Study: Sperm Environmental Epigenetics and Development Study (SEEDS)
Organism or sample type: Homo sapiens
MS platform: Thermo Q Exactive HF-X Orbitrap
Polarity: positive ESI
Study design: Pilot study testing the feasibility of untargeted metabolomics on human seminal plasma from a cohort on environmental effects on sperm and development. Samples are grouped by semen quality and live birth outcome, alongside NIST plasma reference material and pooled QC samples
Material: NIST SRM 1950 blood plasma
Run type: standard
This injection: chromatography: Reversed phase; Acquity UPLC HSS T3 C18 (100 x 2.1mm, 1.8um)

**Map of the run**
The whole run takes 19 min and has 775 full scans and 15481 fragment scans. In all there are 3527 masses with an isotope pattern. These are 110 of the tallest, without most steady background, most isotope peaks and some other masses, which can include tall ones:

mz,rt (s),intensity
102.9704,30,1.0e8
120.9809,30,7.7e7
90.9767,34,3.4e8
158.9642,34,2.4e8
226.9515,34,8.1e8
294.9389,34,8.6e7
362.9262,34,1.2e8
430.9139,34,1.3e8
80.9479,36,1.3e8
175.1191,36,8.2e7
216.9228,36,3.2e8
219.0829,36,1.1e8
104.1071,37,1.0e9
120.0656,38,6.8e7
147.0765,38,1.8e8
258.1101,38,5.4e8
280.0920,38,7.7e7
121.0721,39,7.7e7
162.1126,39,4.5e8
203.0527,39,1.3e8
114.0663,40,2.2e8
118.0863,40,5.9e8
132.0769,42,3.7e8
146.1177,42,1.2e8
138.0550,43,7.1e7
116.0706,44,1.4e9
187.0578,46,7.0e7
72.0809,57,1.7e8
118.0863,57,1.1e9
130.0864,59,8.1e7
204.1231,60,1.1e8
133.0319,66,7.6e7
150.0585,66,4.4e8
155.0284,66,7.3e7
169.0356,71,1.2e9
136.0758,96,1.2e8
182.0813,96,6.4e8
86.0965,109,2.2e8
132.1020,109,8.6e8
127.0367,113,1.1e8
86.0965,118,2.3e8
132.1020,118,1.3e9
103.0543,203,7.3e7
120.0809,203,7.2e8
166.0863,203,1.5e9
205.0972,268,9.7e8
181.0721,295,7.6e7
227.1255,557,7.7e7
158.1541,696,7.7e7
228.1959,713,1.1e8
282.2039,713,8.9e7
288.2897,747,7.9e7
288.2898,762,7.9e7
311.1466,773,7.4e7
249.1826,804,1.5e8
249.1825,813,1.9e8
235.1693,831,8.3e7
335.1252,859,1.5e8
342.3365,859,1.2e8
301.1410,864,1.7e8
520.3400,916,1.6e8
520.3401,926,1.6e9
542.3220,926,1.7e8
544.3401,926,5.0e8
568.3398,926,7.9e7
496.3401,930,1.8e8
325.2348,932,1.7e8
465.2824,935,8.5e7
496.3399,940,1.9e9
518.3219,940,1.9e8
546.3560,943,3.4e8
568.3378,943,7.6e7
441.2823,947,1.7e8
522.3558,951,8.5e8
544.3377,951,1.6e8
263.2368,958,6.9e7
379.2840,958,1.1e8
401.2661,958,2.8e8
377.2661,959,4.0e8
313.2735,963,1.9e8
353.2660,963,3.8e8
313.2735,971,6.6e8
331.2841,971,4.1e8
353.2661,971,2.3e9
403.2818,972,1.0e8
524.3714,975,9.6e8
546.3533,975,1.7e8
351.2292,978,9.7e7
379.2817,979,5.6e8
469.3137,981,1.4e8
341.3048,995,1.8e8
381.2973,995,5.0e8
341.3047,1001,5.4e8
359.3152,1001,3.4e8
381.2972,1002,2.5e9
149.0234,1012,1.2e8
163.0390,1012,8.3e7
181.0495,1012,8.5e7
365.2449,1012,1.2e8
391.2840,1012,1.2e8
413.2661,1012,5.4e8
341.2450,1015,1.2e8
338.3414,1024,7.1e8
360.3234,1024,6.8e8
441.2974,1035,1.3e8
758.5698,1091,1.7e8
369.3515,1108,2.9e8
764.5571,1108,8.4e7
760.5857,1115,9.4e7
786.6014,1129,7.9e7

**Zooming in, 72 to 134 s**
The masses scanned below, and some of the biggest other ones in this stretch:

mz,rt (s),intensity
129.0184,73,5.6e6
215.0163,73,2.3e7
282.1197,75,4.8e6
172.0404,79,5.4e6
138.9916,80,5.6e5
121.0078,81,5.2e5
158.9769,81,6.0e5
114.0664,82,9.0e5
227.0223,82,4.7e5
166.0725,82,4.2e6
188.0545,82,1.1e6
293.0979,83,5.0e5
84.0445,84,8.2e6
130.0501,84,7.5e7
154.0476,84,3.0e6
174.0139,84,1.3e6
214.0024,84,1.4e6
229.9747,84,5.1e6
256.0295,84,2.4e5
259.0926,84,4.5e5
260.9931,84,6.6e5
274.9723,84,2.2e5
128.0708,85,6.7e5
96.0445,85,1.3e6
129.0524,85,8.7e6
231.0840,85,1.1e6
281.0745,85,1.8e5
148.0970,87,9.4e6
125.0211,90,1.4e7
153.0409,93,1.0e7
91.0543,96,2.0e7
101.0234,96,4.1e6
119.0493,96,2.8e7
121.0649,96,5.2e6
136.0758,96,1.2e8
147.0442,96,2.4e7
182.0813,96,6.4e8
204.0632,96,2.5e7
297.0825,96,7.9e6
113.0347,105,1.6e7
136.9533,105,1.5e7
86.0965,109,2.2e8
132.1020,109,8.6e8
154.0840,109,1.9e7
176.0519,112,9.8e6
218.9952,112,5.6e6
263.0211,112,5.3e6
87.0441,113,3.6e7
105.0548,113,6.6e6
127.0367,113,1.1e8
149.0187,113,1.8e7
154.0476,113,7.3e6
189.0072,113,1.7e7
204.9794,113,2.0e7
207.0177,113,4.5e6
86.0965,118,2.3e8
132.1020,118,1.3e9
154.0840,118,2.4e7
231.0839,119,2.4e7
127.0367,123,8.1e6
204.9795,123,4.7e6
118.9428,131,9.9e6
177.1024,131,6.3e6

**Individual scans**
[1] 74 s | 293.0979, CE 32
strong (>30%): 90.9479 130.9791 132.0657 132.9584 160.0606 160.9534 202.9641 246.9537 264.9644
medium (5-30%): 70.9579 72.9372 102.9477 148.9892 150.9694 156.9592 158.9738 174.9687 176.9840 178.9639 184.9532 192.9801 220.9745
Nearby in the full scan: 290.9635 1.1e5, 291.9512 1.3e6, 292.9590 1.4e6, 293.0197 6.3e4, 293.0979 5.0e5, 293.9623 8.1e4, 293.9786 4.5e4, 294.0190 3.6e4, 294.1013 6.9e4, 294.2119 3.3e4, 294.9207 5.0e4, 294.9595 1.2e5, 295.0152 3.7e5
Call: [M+H]+ of C10H16N2O8; best candidate, uncertain: EDTA, O=C(O)CN(CCN(CC(=O)O)CC(=O)O)CC(=O)O. Some main peaks are unassigned, so the spectrum may be mixed. The spectrum may be mixed.

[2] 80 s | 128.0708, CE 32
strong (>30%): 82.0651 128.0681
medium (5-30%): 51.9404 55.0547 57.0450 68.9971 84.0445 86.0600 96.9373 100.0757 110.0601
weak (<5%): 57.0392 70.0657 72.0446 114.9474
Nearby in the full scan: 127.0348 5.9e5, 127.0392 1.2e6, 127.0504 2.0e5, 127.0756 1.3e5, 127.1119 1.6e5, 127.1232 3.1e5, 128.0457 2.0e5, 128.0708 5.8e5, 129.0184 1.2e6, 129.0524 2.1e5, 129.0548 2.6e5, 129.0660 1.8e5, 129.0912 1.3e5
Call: Ranked ion formulas (unconfirmed): C6H10NO2+ 0.94. The first would be C6H9NO2 as [M+H]+. Under C6H10NO2+: fragment formulas: 110.0601 C6H8NO+, 100.0757 C5H10NO+, 86.0600 C4H8NO+, 84.0445 C4H6NO+, 82.0651 C5H8N+, 70.0657 C4H8N+, 68.9971 C3HO2+, 55.0547 C4H7+. Neutral losses: CH2O2 to 82.0651. The spectrum may be mixed.

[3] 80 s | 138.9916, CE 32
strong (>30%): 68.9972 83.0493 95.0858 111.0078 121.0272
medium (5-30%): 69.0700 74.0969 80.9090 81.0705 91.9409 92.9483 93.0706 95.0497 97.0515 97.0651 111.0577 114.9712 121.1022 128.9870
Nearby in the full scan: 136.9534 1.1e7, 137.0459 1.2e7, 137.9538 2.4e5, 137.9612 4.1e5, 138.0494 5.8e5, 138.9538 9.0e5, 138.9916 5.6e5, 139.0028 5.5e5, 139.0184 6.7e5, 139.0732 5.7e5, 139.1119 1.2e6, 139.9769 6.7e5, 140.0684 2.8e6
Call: No annotation. The spectrum may be mixed.

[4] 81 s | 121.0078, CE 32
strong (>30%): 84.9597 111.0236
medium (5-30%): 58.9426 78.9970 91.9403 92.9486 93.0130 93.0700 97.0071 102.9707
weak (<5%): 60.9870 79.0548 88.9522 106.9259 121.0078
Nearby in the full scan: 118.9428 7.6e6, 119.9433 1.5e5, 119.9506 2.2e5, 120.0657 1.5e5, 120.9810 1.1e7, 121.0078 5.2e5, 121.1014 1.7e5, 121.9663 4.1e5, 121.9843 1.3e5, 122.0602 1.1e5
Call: Unknown. The spectrum may be mixed.

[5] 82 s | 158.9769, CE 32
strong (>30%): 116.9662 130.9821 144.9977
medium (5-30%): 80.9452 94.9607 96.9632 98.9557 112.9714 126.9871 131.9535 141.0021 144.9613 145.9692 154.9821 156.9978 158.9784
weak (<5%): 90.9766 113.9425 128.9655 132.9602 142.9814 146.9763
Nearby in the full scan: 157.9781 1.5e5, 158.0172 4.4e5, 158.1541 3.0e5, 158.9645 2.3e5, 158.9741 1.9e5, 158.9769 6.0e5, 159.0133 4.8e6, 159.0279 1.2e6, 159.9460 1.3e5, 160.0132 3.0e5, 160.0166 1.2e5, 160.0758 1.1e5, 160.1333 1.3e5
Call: Likely inorganic or metal-containing ion. Estimated probability 0.80. The spectrum may be mixed.

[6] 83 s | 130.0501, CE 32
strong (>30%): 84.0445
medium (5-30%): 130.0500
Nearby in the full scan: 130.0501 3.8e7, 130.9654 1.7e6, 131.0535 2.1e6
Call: Ion formula C5H8NO3+; adduct and structure open. May be an in-source fragment. Estimated probability 1.00.
Peak formulas, by exact mass: 84.0445 C4H6NO+ (CH2O2 lost); 130.0500 C5H8NO3+ (precursor)

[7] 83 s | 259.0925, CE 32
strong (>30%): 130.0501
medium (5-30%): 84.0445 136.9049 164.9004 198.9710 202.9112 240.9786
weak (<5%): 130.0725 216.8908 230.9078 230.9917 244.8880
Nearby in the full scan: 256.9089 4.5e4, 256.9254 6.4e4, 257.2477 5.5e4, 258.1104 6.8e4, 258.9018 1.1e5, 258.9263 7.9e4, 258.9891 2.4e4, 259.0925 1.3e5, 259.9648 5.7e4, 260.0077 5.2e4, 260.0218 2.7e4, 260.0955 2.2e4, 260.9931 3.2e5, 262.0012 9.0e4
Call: Appears at about the same time as scan 6, and the two masses fit one molecule, C5H7NO3, as [M+H]+ there and [2M+H]+ here. The ion is then C10H15N2O6+.
Peak formulas, by exact mass: 84.0445 C4H6NO+ (C6H9NO5 lost); 130.0501 C5H8NO3+ (C5H7NO3 lost)

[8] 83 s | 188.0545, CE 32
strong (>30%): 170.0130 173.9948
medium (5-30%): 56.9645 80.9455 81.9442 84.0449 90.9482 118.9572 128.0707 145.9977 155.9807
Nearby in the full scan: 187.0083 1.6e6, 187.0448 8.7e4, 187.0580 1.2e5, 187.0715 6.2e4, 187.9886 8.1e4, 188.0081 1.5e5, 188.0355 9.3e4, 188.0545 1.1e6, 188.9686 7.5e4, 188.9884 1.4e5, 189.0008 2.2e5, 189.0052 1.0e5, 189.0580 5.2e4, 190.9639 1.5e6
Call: Ion formula C6H7N5NaO+; adduct and structure open. Another ion of the same compound would help confirm this. Some main peaks are unassigned, so the spectrum may be mixed.

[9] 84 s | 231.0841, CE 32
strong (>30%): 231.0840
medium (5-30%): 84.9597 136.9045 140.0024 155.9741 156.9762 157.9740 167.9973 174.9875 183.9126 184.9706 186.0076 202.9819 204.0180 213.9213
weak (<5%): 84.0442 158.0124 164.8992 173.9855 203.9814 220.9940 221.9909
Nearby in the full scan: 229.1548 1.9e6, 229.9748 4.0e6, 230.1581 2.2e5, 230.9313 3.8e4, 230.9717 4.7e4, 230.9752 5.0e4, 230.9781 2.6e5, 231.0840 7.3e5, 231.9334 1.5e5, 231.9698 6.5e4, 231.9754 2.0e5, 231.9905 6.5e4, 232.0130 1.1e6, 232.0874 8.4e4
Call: Likely inorganic or metal-containing ion. This scan alone may not settle the call. Estimated probability 0.78.

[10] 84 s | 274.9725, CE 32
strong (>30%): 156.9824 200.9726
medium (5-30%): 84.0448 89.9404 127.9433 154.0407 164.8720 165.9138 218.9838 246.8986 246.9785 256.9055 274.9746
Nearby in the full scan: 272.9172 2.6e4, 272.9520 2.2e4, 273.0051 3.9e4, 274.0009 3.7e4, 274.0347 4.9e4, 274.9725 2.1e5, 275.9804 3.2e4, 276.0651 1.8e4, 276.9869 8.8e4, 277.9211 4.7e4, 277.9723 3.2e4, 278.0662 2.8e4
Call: Likely inorganic or metal-containing ion. Estimated probability 0.80.

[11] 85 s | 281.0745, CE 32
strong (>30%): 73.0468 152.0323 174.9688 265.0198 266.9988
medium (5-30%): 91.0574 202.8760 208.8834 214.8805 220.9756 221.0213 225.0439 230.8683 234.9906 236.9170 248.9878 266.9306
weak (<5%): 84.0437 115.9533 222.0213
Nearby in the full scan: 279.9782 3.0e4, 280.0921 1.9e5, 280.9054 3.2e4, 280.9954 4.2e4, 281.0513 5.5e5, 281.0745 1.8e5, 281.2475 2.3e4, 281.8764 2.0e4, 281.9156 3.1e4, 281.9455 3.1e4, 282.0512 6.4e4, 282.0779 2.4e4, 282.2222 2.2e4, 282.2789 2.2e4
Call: Comes out with scan 6, and together they fit one molecule, C5H7NO3, as [M+H]+ there and [2M+Na]+ here. Without that clue: Likely siloxane background ion. Estimated probability 0.95. The spectrum may be mixed.

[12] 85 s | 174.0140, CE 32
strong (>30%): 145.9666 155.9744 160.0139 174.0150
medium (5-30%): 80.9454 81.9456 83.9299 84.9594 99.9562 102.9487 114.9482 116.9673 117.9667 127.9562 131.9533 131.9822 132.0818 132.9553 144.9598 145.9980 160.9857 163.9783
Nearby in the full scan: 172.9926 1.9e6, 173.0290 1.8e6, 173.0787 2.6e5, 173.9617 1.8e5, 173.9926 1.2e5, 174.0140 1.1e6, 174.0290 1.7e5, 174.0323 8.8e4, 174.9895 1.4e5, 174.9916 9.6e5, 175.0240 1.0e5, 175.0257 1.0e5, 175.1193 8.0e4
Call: Elutes with scan 6, and the two masses fit one molecule, C5H7NO3, as [M+H]+ there and [M+2Na-H]+ here. Without that clue: Likely inorganic or metal-containing ion. Estimated probability 0.80.

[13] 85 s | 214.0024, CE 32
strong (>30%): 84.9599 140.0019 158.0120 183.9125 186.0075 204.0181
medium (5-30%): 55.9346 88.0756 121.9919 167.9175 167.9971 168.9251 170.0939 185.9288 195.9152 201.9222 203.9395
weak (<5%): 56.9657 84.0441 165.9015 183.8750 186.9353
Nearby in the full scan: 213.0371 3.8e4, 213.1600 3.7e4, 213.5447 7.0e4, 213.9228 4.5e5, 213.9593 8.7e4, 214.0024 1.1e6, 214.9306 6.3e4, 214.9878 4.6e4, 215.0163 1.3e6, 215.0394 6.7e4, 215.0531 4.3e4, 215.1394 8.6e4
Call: Neutral losses: CO to 186.0075, CH2O2 to 167.9971, C2H2O3 to 140.0019, C5H7NO3 to 84.9599.

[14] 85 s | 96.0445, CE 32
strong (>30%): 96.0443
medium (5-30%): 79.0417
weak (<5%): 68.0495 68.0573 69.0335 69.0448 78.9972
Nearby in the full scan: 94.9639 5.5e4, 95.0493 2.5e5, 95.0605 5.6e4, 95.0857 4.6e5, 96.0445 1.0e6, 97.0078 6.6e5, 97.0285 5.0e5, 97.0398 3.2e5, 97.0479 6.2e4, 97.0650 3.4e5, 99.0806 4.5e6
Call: [M+H]+ of C5H5NO; best candidate, uncertain: Pyridine-N-oxide, [O-][n+]1ccccc1. Estimated probability 0.57.
Chance of each structure for C5H5NO [M+H]+: Pyridine-N-oxide, [O-][n+]1ccccc1 (57%); N-cyclopenta-2,4-dien-1-ylidenehydroxylamine, ON=C1C=CC=C1 (22%); not listed (21%)
Peak formulas, by exact mass: 68.0495 C4H6N+ (CO lost); 69.0335 C4H5O+ (HCN lost); 79.0417 C5H5N+•; 96.0443 C5H6NO+ (precursor)

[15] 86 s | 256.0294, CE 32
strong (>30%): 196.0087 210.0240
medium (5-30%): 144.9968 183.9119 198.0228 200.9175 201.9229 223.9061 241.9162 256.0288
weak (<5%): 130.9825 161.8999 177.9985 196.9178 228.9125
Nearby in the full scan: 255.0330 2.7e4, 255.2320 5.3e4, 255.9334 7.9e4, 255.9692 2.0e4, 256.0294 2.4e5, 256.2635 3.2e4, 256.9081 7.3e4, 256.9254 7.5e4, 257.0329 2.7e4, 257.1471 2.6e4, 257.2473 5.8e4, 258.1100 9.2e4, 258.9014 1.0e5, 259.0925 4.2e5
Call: Neutral losses: CH2O2 to 210.0240, C2H4O2 to 196.0087.

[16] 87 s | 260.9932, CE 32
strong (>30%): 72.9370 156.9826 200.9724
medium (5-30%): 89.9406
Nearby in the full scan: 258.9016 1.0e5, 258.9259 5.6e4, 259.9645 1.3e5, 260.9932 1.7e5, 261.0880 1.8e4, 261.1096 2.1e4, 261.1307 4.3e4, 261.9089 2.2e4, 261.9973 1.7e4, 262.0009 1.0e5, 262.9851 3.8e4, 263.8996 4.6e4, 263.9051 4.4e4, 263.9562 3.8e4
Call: Likely inorganic or metal-containing ion. Estimated probability 0.65.

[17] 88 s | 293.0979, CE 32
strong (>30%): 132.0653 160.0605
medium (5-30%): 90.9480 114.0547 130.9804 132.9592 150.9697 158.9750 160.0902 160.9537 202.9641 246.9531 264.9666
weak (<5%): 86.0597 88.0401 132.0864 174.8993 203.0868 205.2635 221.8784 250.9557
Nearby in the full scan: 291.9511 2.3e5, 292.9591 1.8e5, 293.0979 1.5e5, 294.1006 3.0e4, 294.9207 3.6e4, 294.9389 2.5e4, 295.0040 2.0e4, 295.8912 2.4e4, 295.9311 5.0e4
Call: [M+H]+ of C10H16N2O8; best candidate, uncertain: EDTA, O=C(O)CN(CCN(CC(=O)O)CC(=O)O)CC(=O)O. Estimated probability 0.58. The spectrum may be mixed.
Chance of each structure for C10H16N2O8 [M+H]+: EDTA, O=C(O)CN(CCN(CC(=O)O)CC(=O)O)CC(=O)O (58%); CN(CCN(C)C(C(=O)O)C(=O)O)C(C(=O)O)C(=O)O (4%); C=COON(CCN(CC(=O)O)CC(=O)O)OOC=C (4%); O=COCN(CCN(CC(=O)O)CC(=O)O)CC(=O)O (3%); O=CC(O)N(CCN(CC(=O)O)CC(=O)O)CC(=O)O (3%); not listed (28%)
Peak formulas, by exact mass: 88.0401 C3H6NO2+; 114.0547 C5H8NO2+ (C5H9NO6 lost); 132.0653 C5H10NO3+ (C5H7NO5 lost); 160.0605 C6H10NO4+ (C4H7NO4 lost)

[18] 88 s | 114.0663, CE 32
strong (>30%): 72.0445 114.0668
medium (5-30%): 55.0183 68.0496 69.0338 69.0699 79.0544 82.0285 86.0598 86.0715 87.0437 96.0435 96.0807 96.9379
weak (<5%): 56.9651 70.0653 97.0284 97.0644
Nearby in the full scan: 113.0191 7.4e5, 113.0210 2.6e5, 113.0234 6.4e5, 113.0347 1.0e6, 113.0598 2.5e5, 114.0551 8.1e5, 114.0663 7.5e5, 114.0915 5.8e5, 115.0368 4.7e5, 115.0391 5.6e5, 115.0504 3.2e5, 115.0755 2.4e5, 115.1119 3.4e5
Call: Tentative composition C4H8N3O+. The spectrum may be mixed.

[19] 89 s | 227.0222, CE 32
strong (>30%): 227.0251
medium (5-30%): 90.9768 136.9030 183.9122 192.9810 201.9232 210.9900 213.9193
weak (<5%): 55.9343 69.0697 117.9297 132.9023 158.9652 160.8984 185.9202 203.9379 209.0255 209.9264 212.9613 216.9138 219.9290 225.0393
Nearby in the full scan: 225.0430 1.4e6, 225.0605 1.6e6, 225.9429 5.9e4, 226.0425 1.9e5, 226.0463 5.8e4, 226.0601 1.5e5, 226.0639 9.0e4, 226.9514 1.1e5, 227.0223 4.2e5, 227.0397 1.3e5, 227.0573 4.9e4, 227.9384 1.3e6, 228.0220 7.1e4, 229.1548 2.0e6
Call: Likely inorganic or metal-containing ion. Estimated probability 0.80.

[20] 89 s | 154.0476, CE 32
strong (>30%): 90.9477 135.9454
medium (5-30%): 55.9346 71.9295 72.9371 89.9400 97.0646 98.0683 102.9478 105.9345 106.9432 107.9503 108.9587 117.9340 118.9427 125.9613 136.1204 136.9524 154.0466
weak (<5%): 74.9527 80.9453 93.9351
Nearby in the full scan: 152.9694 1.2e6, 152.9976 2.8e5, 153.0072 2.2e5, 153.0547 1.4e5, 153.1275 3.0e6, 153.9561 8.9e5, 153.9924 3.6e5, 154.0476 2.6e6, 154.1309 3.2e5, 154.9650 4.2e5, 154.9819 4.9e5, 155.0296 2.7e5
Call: Likely inorganic or metal-containing ion. Estimated probability 0.80.

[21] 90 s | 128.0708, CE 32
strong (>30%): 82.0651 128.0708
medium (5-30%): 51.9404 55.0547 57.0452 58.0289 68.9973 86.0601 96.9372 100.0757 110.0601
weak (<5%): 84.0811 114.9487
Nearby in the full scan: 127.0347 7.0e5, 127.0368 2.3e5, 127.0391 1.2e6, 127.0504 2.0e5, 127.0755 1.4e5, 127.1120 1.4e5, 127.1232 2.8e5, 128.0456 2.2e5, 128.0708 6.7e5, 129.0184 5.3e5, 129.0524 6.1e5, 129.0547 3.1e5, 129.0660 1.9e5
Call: Ion formula C6H10NO2+; adduct and structure open. Estimated probability 1.00.
Chance of each structure: O=C(O)C1=NCCCC1 as [M+H]+ (25%); Isoguvacine, O=C(O)C1=CCNCC1 as [M+H]+ (7%); O=C(O)C1CCC(O)CN1 as [M+H-H2O]+ (4%); 4-Methylene-proline, C=C1CNC(C(=O)O)C1 as [M+H]+ (4%); not listed (60%)
Peak formulas, by exact mass: 55.0547 C4H7+ (C2H3NO2 lost); 58.0289 C2H4NO+ (C4H6O lost); 68.9973 C3HO2+ (C3H9N lost); 82.0651 C5H8N+ (CH2O2 lost); 84.0811 C5H10N+ (CO2 lost); 86.0601 C4H8NO+ (C2H2O lost); 100.0757 C5H10NO+ (CO lost); 110.0601 C6H8NO+ (H2O lost); 128.0708 C6H10NO2+ (precursor)

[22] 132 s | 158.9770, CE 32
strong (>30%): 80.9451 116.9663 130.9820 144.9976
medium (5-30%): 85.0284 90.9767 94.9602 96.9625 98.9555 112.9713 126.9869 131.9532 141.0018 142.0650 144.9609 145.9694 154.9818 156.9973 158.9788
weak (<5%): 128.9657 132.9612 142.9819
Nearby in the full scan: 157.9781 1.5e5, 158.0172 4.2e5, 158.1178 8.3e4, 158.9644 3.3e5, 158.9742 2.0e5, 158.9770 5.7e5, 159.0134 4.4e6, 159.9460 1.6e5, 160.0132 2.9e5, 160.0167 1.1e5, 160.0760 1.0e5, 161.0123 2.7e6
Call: Likely inorganic or metal-containing ion. Estimated probability 0.80. The spectrum may be mixed.

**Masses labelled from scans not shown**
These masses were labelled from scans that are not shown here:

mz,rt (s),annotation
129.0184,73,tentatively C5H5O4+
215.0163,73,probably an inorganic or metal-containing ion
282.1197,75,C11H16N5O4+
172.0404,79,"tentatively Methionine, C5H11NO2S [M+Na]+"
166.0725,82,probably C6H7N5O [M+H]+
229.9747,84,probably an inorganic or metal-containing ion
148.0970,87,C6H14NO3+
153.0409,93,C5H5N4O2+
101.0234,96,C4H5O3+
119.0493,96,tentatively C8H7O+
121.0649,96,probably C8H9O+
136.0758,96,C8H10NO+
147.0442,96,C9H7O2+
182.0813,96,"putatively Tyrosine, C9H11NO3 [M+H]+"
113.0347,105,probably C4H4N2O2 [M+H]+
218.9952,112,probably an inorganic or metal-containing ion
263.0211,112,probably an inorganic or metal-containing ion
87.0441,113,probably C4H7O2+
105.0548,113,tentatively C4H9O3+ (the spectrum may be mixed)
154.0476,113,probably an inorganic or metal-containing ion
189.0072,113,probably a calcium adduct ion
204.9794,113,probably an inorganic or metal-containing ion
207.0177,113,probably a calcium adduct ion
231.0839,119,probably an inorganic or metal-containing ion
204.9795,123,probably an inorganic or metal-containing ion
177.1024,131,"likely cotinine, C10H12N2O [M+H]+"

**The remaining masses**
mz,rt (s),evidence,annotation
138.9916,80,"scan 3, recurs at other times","not assigned (perhaps background, or a peak's tail)"
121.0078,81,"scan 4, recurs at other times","not assigned (perhaps background, or a peak's tail)"
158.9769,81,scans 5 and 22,probably an inorganic or metal-containing ion
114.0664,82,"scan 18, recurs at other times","tentatively C4H8N3O+ (the spectrum may be mixed) (perhaps background, or a peak's tail)"
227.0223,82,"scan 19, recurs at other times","probably an inorganic or metal-containing ion (perhaps background, or a peak's tail)"
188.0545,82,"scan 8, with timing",probably [M+Na]+ of the molecule that gives 166.0725 (C6H7N5O)
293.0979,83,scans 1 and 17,"tentatively EDTA, C10H16N2O8 [M+H]+ (the spectrum may be mixed), usually a lab contaminant"
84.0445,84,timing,probably an in-source fragment of the molecule that gives 130.0501 (C5H7NO3)
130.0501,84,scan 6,"C5H8NO3+, which with 174.0139, 259.0926, 281.0745 and 84.0445 fits [M+H]+ of C5H7NO3"
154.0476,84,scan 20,probably an inorganic or metal-containing ion
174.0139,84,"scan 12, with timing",probably [M+2Na-H]+ of the molecule that gives 130.0501 (C5H7NO3)
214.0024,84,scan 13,not assigned
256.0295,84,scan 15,not assigned
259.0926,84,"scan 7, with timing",probably [2M+H]+ of the molecule that gives 130.0501 (C5H7NO3)
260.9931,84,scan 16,probably an inorganic or metal-containing ion
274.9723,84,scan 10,probably an inorganic or metal-containing ion
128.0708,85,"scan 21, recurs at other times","C6H10NO2+ (perhaps background, or a peak's tail)"
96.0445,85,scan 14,"tentatively Pyridine-N-oxide, C5H5NO [M+H]+"
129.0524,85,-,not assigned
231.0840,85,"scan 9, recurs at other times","probably an inorganic or metal-containing ion (perhaps background, or a peak's tail)"
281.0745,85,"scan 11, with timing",probably [2M+Na]+ of the molecule that gives 130.0501 (C5H7NO3)
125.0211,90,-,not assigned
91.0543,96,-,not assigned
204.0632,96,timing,probably [M+Na]+ of the molecule that gives 182.0813 (putatively Tyrosine)
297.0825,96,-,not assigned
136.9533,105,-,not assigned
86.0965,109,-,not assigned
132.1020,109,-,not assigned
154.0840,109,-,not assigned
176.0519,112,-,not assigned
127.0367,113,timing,probably [M+Na]+ of the molecule that gives 105.0548 (tentatively C4H8O3)
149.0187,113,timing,probably [M+2Na-H]+ of the molecule that gives 105.0548 (tentatively C4H8O3)
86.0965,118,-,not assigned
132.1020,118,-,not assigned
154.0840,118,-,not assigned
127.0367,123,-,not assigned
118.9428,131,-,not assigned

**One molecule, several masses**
- At 82 s, 2 masses probably come from one molecule, C6H7N5O: 166.0725 [M+H]+ and 188.0545 [M+Na]+.
- At 84 s, 5 masses probably come from one molecule, C5H7NO3: 130.0501 [M+H]+, 174.0139 [M+2Na-H]+, 259.0926 [2M+H]+, 281.0745 [2M+Na]+ and 84.0445 fragment.
- At 96 s, 2 masses probably come from one molecule, putatively Tyrosine (C9H11NO3): 182.0813 [M+H]+ and 204.0632 [M+Na]+.
- At 113 s, 3 masses probably come from one molecule, C4H8O3: 105.0548 [M+H]+, 127.0367 [M+Na]+ and 149.0187 [M+2Na-H]+.